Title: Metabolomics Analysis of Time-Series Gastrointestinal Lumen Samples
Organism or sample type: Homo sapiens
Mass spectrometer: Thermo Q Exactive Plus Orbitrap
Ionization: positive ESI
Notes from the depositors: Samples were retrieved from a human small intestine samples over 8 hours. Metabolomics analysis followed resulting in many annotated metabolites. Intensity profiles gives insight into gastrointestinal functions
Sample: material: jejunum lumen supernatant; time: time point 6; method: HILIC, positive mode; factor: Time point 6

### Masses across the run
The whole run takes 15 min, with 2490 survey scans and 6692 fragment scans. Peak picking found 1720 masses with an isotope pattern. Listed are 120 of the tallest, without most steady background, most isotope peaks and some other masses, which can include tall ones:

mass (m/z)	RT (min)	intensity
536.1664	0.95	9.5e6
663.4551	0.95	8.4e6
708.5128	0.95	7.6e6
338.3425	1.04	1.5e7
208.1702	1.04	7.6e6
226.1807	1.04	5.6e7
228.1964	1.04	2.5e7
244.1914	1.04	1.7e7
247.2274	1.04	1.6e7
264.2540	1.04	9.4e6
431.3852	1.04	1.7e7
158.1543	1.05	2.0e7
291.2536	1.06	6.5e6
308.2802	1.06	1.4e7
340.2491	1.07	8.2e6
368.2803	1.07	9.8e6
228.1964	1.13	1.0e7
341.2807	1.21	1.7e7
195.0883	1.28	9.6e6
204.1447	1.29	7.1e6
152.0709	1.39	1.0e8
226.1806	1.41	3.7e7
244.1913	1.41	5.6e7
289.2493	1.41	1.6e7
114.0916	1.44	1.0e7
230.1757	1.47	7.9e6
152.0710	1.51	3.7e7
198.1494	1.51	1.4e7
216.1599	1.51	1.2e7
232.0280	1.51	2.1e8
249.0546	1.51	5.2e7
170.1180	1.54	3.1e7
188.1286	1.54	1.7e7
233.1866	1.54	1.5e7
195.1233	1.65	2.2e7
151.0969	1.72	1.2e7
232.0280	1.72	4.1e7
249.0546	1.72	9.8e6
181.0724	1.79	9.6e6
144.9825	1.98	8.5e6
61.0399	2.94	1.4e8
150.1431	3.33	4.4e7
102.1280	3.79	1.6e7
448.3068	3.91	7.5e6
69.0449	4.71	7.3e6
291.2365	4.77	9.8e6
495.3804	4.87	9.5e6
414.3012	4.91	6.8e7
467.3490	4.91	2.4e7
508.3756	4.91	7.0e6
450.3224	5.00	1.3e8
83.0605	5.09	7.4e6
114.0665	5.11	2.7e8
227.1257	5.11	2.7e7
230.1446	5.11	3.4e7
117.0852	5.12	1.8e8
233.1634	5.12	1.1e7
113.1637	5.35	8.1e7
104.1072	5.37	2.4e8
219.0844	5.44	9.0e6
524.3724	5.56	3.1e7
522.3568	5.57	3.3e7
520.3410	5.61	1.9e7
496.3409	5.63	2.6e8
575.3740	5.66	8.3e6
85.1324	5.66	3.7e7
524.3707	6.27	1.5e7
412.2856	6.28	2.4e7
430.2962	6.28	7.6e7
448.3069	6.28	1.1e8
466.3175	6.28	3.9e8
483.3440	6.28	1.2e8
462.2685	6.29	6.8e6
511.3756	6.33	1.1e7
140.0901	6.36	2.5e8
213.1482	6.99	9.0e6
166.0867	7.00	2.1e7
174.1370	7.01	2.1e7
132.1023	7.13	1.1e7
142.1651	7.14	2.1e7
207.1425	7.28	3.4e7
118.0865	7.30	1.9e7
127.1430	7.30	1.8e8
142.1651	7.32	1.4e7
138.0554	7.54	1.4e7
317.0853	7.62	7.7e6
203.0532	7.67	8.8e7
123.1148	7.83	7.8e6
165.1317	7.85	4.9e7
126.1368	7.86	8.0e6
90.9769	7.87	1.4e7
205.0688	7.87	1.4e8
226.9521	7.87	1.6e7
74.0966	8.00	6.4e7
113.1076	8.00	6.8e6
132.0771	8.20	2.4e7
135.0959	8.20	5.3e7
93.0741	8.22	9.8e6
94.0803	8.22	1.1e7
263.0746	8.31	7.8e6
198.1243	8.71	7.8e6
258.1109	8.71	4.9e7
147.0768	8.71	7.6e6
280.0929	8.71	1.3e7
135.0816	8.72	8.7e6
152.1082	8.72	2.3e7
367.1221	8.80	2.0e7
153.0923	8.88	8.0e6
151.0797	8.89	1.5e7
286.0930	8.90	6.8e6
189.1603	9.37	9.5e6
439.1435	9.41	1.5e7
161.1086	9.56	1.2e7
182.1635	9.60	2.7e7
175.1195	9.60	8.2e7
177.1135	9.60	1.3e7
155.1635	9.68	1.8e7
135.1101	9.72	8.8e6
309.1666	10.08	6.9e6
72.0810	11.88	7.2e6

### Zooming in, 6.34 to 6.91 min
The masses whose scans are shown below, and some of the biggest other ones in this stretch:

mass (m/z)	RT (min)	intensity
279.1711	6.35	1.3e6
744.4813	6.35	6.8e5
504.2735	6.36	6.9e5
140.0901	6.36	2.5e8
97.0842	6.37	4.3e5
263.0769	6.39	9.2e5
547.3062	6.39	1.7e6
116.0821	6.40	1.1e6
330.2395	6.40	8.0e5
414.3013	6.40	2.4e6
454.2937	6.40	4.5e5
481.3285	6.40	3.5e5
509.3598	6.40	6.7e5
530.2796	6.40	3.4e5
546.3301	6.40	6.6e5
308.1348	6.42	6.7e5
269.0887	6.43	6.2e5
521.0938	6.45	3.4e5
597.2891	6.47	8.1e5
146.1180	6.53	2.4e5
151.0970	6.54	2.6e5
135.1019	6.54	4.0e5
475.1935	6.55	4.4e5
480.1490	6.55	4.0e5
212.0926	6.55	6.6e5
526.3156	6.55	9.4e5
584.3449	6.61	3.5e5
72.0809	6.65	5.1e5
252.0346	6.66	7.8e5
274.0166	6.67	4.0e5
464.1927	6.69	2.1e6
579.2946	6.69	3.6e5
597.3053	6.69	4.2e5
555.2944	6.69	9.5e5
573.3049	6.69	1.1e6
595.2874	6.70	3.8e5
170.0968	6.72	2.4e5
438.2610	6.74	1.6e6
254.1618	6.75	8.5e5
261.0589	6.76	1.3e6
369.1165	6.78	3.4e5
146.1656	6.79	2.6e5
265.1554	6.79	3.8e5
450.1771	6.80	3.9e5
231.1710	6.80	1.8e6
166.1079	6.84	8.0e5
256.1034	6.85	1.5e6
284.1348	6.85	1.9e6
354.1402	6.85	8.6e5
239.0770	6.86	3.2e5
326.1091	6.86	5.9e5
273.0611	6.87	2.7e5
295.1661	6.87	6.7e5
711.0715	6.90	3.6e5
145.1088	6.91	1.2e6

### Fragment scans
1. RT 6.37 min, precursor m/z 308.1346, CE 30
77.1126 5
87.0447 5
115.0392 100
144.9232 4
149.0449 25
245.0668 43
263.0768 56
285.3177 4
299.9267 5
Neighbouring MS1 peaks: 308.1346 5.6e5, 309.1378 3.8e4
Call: Ion C12H22NO8+, likely [M+NH4]+ of C12H18O8; structure open. Confidence 0.76. Class: Carboxylic acids and derivatives.
Fragment ions: 263.0768 = C10H15O8+ (C2H7N lost) | 245.0668 = C10H13O7+ | 149.0449 = C5H9O5+ | 115.0392 = C5H7O3+ | 87.0447 = C4H7O2+

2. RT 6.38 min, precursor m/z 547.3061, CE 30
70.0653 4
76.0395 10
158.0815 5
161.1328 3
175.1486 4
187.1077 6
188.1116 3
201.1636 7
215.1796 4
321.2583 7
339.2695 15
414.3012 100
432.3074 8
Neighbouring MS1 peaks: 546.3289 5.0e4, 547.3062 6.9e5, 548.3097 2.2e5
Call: The ion is C26H47N2O8S+.

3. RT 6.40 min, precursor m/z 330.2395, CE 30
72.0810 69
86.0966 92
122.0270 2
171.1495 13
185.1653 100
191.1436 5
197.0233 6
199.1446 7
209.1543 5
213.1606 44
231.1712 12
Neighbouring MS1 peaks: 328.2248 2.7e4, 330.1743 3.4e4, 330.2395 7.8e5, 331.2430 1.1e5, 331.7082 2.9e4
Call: [M+H]+ of C16H31N3O4; a weak lead is Val-Val-Ile, CCC(C)C(NC(=O)C(NC(=O)C(N)C(C)C)C(C)C)C(=O)O or something close to it. Confidence 0.52. Class: Polypeptides.
Fragment ions: 231.1712 = C11H23N2O3+ (C5H9NO lost) | 213.1606 = C11H21N2O2+ | 209.1543 = C13H21O2+ | 199.1446 = C10H19N2O2+ | 191.1436 = C13H19O+ | 185.1653 = C10H21N2O+ | 171.1495 = C9H19N2O+ | 86.0966 = C5H12N+ | 72.0810 = C4H10N+
Ranked candidates for C16H31N3O4 [M+H]+: Val-Val-Ile, CCC(C)C(NC(=O)C(NC(=O)C(N)C(C)C)C(C)C)C(=O)O (0.21) | Val-Ile-Val, CCC(C)C(NC(=O)C(N)C(C)C)C(=O)NC(C(=O)O)C(C)C (0.13) | none of these (0.66)

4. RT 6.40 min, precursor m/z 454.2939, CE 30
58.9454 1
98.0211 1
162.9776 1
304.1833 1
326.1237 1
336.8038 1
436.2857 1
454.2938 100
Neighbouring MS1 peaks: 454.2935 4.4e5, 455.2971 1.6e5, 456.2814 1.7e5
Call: The ion is C26H41NNaO4+. This ion alone may not settle the call.

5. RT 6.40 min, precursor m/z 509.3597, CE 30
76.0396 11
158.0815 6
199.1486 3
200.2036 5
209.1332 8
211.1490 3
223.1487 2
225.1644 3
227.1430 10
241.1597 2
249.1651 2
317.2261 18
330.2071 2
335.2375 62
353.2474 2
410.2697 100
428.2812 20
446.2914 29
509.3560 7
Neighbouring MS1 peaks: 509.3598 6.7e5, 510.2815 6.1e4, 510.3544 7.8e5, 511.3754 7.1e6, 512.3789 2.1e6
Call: Tentative composition C28H49N2O6+. Confidence 0.53.
Fragment ions: 509.3560 = C28H49N2O6+ precursor | 446.2914 = C26H40NO5+ | 428.2812 = C26H38NO4+ | 410.2697 = C26H36NO3+ | 227.1430 = C16H19O+ | 209.1332 = C16H17+ | 158.0815 = C7H12NO3+ | 76.0396 = C2H6NO2+

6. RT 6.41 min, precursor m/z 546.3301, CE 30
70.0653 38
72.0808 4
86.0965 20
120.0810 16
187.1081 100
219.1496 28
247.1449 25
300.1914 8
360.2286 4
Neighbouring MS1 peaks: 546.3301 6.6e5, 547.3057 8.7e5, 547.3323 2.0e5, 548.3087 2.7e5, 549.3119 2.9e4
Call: Ion C28H44N5O6+, likely [M+H]+ of C28H43N5O6; structure open. Confidence 0.89.
Fragment ions: 360.2286 = C20H30N3O3+ | 247.1449 = C14H19N2O2+ | 219.1496 = C13H19N2O+ | 187.1081 = C8H15N2O3+ | 120.0810 = C8H10N+ | 86.0965 = C5H12N+ | 72.0808 = C4H10N+ | 70.0653 = C4H8N+

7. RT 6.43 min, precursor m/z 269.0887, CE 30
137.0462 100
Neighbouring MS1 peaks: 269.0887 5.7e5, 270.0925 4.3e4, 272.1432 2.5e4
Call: Ion C10H13N4O5+, likely [M+H]+ of C10H12N4O5; structure open. This scan alone may not settle the call. Confidence 0.71.
Fragment ions: 137.0462 = C5H5N4O+
Ranked candidates for C10H12N4O5 [M+H]+: Inosine, O=c1nc[nH]c2c1ncn2C1OC(CO)C(O)C1O (0.37) | Allopurinol riboside, OCC1OC(n2ncc3c(O)ncnc32)C(O)C1O (0.11) | 2-(6-hydroxypurin-9-yl)oxane-3,4,5-triol, Oc1ncnc2c1ncn2C1OCC(O)C(O)C1O (0.04) | none of these (0.48)

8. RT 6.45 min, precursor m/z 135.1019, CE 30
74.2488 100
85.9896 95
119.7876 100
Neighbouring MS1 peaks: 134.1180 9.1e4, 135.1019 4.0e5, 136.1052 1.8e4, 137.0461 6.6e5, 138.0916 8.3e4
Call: The ion is C6H15O3+. This scan alone may not settle the call. Much of the strong signal is not assigned to this ion.

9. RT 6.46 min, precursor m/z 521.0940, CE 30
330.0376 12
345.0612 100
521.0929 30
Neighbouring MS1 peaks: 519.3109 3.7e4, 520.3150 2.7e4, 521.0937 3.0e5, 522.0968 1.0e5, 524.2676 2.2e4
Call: Ion C23H21O14+, likely [M+H]+ of C23H20O14; structure open. Confidence 0.75.
Fragment ions: 521.0929 = C23H21O14+ precursor | 345.0612 = C17H13O8+ | 330.0376 = C16H10O8+•
Ranked candidates for C23H20O14 [M+H]+: COc1c(-c2ccc(OC3OC(C(=O)O)C(O)C(O)C3O)c(O)c2)oc2cc3c(c(O)c2c1=O)OCO3 (0.38) | COc1ccc(-c2oc3cc4c(c(O)c3c(=O)c2OC2OC(C(=O)O)C(O)C(O)C2O)OCO4)cc1O (0.09) | none of these (0.53)

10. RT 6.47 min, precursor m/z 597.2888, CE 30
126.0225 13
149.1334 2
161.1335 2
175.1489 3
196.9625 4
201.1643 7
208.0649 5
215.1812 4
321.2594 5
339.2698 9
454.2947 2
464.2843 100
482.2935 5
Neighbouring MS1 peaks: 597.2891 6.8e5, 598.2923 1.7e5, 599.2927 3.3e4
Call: The ion is C26H49N2O9S2+.

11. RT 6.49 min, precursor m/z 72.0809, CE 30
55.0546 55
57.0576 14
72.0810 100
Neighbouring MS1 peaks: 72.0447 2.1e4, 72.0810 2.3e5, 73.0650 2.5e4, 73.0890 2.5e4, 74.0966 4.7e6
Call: The ion is C4H10N+. Confidence 1.00.
Fragment ions: 72.0810 = C4H10N+ precursor | 55.0546 = C4H7+ (NH3 lost)

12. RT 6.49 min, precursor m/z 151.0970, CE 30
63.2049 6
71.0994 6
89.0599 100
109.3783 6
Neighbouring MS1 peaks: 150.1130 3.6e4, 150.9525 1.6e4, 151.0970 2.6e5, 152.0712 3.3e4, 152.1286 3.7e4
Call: Ion C6H15O4+, likely [M+H]+ of C6H14O4; structure open. This scan alone may not settle the call. Confidence 0.83.
Fragment ions: 89.0599 = C4H9O2+ (C2H6O2 lost)
Ranked candidates for C6H14O4 [M+H]+: Triethylene glycol, OCCOCCOCCO (0.37) | none of these (0.63)

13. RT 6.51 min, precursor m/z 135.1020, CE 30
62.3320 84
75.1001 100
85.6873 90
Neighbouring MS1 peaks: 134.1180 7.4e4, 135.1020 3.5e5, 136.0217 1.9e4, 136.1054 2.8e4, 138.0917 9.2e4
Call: Tentative composition C6H15O3+. This scan alone may not settle the call. Much of the strong signal is not assigned to this ion.

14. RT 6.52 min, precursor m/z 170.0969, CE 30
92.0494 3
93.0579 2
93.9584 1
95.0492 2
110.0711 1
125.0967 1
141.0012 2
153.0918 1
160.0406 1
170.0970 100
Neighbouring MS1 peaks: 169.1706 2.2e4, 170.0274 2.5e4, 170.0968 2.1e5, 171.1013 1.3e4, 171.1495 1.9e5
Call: The ion is C12H12N+. This scan alone may not settle the call.

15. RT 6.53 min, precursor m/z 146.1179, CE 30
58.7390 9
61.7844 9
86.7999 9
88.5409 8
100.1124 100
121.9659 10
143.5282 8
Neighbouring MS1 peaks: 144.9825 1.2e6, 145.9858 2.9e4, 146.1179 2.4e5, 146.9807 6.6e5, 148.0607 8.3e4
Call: The ion is C7H16NO2+. Confidence 1.00. Class: Carboxylic acids and derivatives.
Fragment ions: 100.1124 = C6H14N+ (CH2O2 lost)

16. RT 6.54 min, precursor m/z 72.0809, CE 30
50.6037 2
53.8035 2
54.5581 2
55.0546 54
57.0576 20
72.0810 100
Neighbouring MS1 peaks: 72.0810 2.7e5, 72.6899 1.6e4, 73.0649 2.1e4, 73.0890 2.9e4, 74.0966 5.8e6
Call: Ion C4H10N+, likely [M+H]+ of C4H9N; structure open. Confidence 0.92.
Fragment ions: 72.0810 = C4H10N+ precursor | 55.0546 = C4H7+ (NH3 lost)
Ranked candidates: Pyrrolidine, C1CCNC1 as [M+H]+ (0.25) | 1-amino-2-methylpropan-2-ol, CC(C)(O)CN as [M+H-H2O]+ (0.05) | none of these (0.70)

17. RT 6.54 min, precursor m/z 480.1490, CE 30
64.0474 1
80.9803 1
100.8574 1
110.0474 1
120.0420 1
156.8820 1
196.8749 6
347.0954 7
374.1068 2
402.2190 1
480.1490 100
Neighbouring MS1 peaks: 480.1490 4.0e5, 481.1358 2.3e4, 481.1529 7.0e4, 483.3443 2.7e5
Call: [M+Na]+ of C20H27NO11; a weak lead is amygdalin, N#CC(OC1OC(COC2OC(CO)C(O)C(O)C2O)C(O)C(O)C1O)c1ccccc1 or something close to it.

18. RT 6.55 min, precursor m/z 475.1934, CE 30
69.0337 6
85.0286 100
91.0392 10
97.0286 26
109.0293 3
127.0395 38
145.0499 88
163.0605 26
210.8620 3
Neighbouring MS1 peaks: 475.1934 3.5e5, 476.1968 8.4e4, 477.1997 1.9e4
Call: Elutes with scan 17, and together they fit one molecule, C20H27NO11, as [M+Na]+ there and [M+NH4]+ here. [M+NH4]+, C20H27NO11, N#CC(OC1OC(COC2OC(CO)C(O)C(O)C2O)C(O)C(O)C1O)c1ccccc1, amygdalin [level 2] Regioisomers cannot be ruled out by MS2.
Fragment ions: 163.0605 = C6H11O5+ | 145.0499 = C6H9O4+ | 127.0395 = C6H7O3+ | 109.0293 = C6H5O2+ | 97.0286 = C5H5O2+ | 91.0392 = C3H7O3+ | 85.0286 = C4H5O2+ | 69.0337 = C4H5O+

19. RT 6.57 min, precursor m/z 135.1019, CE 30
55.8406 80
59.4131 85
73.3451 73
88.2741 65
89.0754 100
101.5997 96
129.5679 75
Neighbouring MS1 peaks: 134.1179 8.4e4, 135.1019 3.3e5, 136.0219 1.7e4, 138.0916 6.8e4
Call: The ion is C6H15O3+. This scan alone may not settle the call. Much of the strong signal is not assigned to this ion.

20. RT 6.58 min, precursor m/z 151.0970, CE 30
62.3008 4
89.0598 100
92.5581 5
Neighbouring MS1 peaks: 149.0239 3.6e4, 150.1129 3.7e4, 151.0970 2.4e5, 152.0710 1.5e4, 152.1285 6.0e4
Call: Ion C6H15O4+, likely [M+H]+ of C6H14O4; structure open. This scan alone may not settle the call. Confidence 0.82.
Fragment ions: 89.0598 = C4H9O2+ (C2H6O2 lost)
Ranked candidates for C6H14O4 [M+H]+: Triethylene glycol, OCCOCCOCCO (0.37) | none of these (0.63)

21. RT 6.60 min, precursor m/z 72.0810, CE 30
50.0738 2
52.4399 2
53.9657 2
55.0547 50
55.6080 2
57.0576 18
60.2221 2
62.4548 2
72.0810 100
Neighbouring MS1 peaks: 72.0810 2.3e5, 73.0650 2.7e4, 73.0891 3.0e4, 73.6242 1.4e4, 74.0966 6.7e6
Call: Ion C4H10N+, likely [M+H]+ of C4H9N; structure open. Confidence 0.96.
Fragment ions: 72.0810 = C4H10N+ precursor | 55.0547 = C4H7+ (NH3 lost)

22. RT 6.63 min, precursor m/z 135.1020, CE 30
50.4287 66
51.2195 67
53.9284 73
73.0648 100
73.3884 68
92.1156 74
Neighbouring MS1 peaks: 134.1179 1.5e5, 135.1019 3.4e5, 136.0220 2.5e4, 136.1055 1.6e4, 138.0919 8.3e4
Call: Ion C6H15O3+, likely [M+H]+ of C6H14O3; structure open. Much of the strong signal is not assigned to this ion.

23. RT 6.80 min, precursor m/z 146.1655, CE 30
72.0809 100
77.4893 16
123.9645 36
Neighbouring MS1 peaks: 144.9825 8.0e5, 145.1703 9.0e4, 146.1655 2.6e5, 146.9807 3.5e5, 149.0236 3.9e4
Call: Likely spermidine, NCCCCNCCCN (C7H19N3, [M+H]+). Confidence 0.76. Class: Organonitrogen compounds. This scan alone may not settle the call.
Fragment ions: 72.0809 = C4H10N+ (*CCCCN)
Ranked candidates for C7H19N3 [M+H]+: spermidine, NCCCCNCCCN (0.76) | none of these (0.24)

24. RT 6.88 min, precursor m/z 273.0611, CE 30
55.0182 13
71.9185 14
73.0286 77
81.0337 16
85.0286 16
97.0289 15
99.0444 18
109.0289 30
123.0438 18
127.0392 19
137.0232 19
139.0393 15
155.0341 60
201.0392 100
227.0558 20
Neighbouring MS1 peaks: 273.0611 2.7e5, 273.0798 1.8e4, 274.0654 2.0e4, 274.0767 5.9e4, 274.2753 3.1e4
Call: Tentative composition C11H13O8+. Confidence 0.59.
Fragment ions: 227.0558 = C10H11O6+ (CH2O2 lost) | 201.0392 = C8H9O6+ (C3H4O2 lost) | 155.0341 = C7H7O4+ | 139.0393 = C7H7O3+ | 137.0232 = C7H5O3+ | 127.0392 = C6H7O3+ | 123.0438 = C7H7O2+ | 109.0289 = C6H5O2+ | 99.0444 = C5H7O2+ | 97.0289 = C5H5O2+ | 85.0286 = C4H5O2+ | 81.0337 = C5H5O+ | 73.0286 = C3H5O2+ | 55.0182 = C3H3O+

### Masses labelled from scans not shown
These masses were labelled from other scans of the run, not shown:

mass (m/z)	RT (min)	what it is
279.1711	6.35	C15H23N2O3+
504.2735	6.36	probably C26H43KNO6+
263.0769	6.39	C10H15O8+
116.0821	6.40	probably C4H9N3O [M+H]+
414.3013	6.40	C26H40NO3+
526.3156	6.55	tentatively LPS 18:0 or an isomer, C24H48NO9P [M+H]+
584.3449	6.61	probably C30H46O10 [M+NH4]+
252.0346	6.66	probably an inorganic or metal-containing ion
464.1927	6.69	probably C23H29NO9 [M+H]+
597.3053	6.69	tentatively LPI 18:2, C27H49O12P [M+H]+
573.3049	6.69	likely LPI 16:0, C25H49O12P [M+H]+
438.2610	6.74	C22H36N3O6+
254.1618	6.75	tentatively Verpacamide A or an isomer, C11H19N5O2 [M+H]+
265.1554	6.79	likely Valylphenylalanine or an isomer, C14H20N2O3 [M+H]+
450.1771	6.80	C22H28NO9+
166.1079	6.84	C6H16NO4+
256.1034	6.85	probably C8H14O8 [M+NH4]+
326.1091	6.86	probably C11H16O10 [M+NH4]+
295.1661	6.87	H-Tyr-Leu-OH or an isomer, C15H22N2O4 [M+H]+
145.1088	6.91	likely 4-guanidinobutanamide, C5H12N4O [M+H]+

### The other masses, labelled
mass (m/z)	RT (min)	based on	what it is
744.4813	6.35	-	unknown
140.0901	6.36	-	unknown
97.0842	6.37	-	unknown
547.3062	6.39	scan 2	probably C26H47N2O8S+
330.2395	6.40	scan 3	tentatively Val-Val-Ile or an isomer, C16H31N3O4 [M+H]+
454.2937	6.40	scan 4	probably C26H41NNaO4+
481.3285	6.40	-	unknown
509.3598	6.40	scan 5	tentatively C28H49N2O6+
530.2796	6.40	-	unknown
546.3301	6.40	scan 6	probably C28H43N5O6 [M+H]+
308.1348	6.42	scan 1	probably C12H18O8 [M+NH4]+
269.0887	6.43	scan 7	probably C10H12N4O5 [M+H]+
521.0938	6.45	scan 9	probably C23H20O14 [M+H]+
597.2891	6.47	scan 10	probably C26H49N2O9S2+
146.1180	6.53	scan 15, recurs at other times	C7H16NO2+ (perhaps background, or a peak's tail)
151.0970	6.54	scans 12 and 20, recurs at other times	probably C6H14O4 [M+H]+ (perhaps background, or a peak's tail)
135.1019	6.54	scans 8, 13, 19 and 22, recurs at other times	probably C6H14O3 [M+H]+ (the spectrum may be mixed) (perhaps background, or a peak's tail)
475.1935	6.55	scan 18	putatively amygdalin or an isomer, C20H27NO11 [M+NH4]+
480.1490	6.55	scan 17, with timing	probably [M+Na]+ of the molecule that gives 475.1935 (putatively amygdalin or an isomer)
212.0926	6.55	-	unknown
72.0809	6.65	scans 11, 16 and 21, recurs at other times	probably C4H9N [M+H]+ (perhaps background, or a peak's tail)
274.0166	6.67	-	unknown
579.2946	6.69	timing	probably [M+H-H2O]+ of the molecule that gives 597.3053 (tentatively LPI 18:2)
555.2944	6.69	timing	probably [M+H-H2O]+ of the molecule that gives 573.3049 (likely LPI 16:0)
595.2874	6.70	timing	probably [M+Na]+ of the molecule that gives 573.3049 (likely LPI 16:0)
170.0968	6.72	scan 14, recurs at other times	probably C12H12N+ (perhaps background, or a peak's tail)
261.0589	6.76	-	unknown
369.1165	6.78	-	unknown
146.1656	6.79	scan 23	likely spermidine, C7H19N3 [M+H]+
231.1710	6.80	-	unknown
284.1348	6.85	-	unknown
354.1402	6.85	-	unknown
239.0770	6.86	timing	probably [M+H]+ of the molecule that gives 256.1034 (C8H14O8)
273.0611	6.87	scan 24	tentatively C11H13O8+
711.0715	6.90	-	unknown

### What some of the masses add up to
- At 6.55 min, 2 masses probably come from one molecule, putatively amygdalin or an isomer (C20H27NO11): 475.1935 [M+NH4]+ and 480.1490 [M+Na]+.
- At 6.69 min, 2 masses probably come from one molecule, tentatively LPI 18:2 (C27H49O12P): 597.3053 [M+H]+ and 579.2946 [M+H-H2O]+.
- At 6.69 min, 3 masses probably come from one molecule, likely LPI 16:0 (C25H49O12P): 573.3049 [M+H]+, 595.2874 [M+Na]+ and 555.2944 [M+H-H2O]+.
- At 6.85 min, 2 masses probably come from one molecule, C8H14O8: 256.1034 [M+NH4]+ and 239.0770 [M+H]+.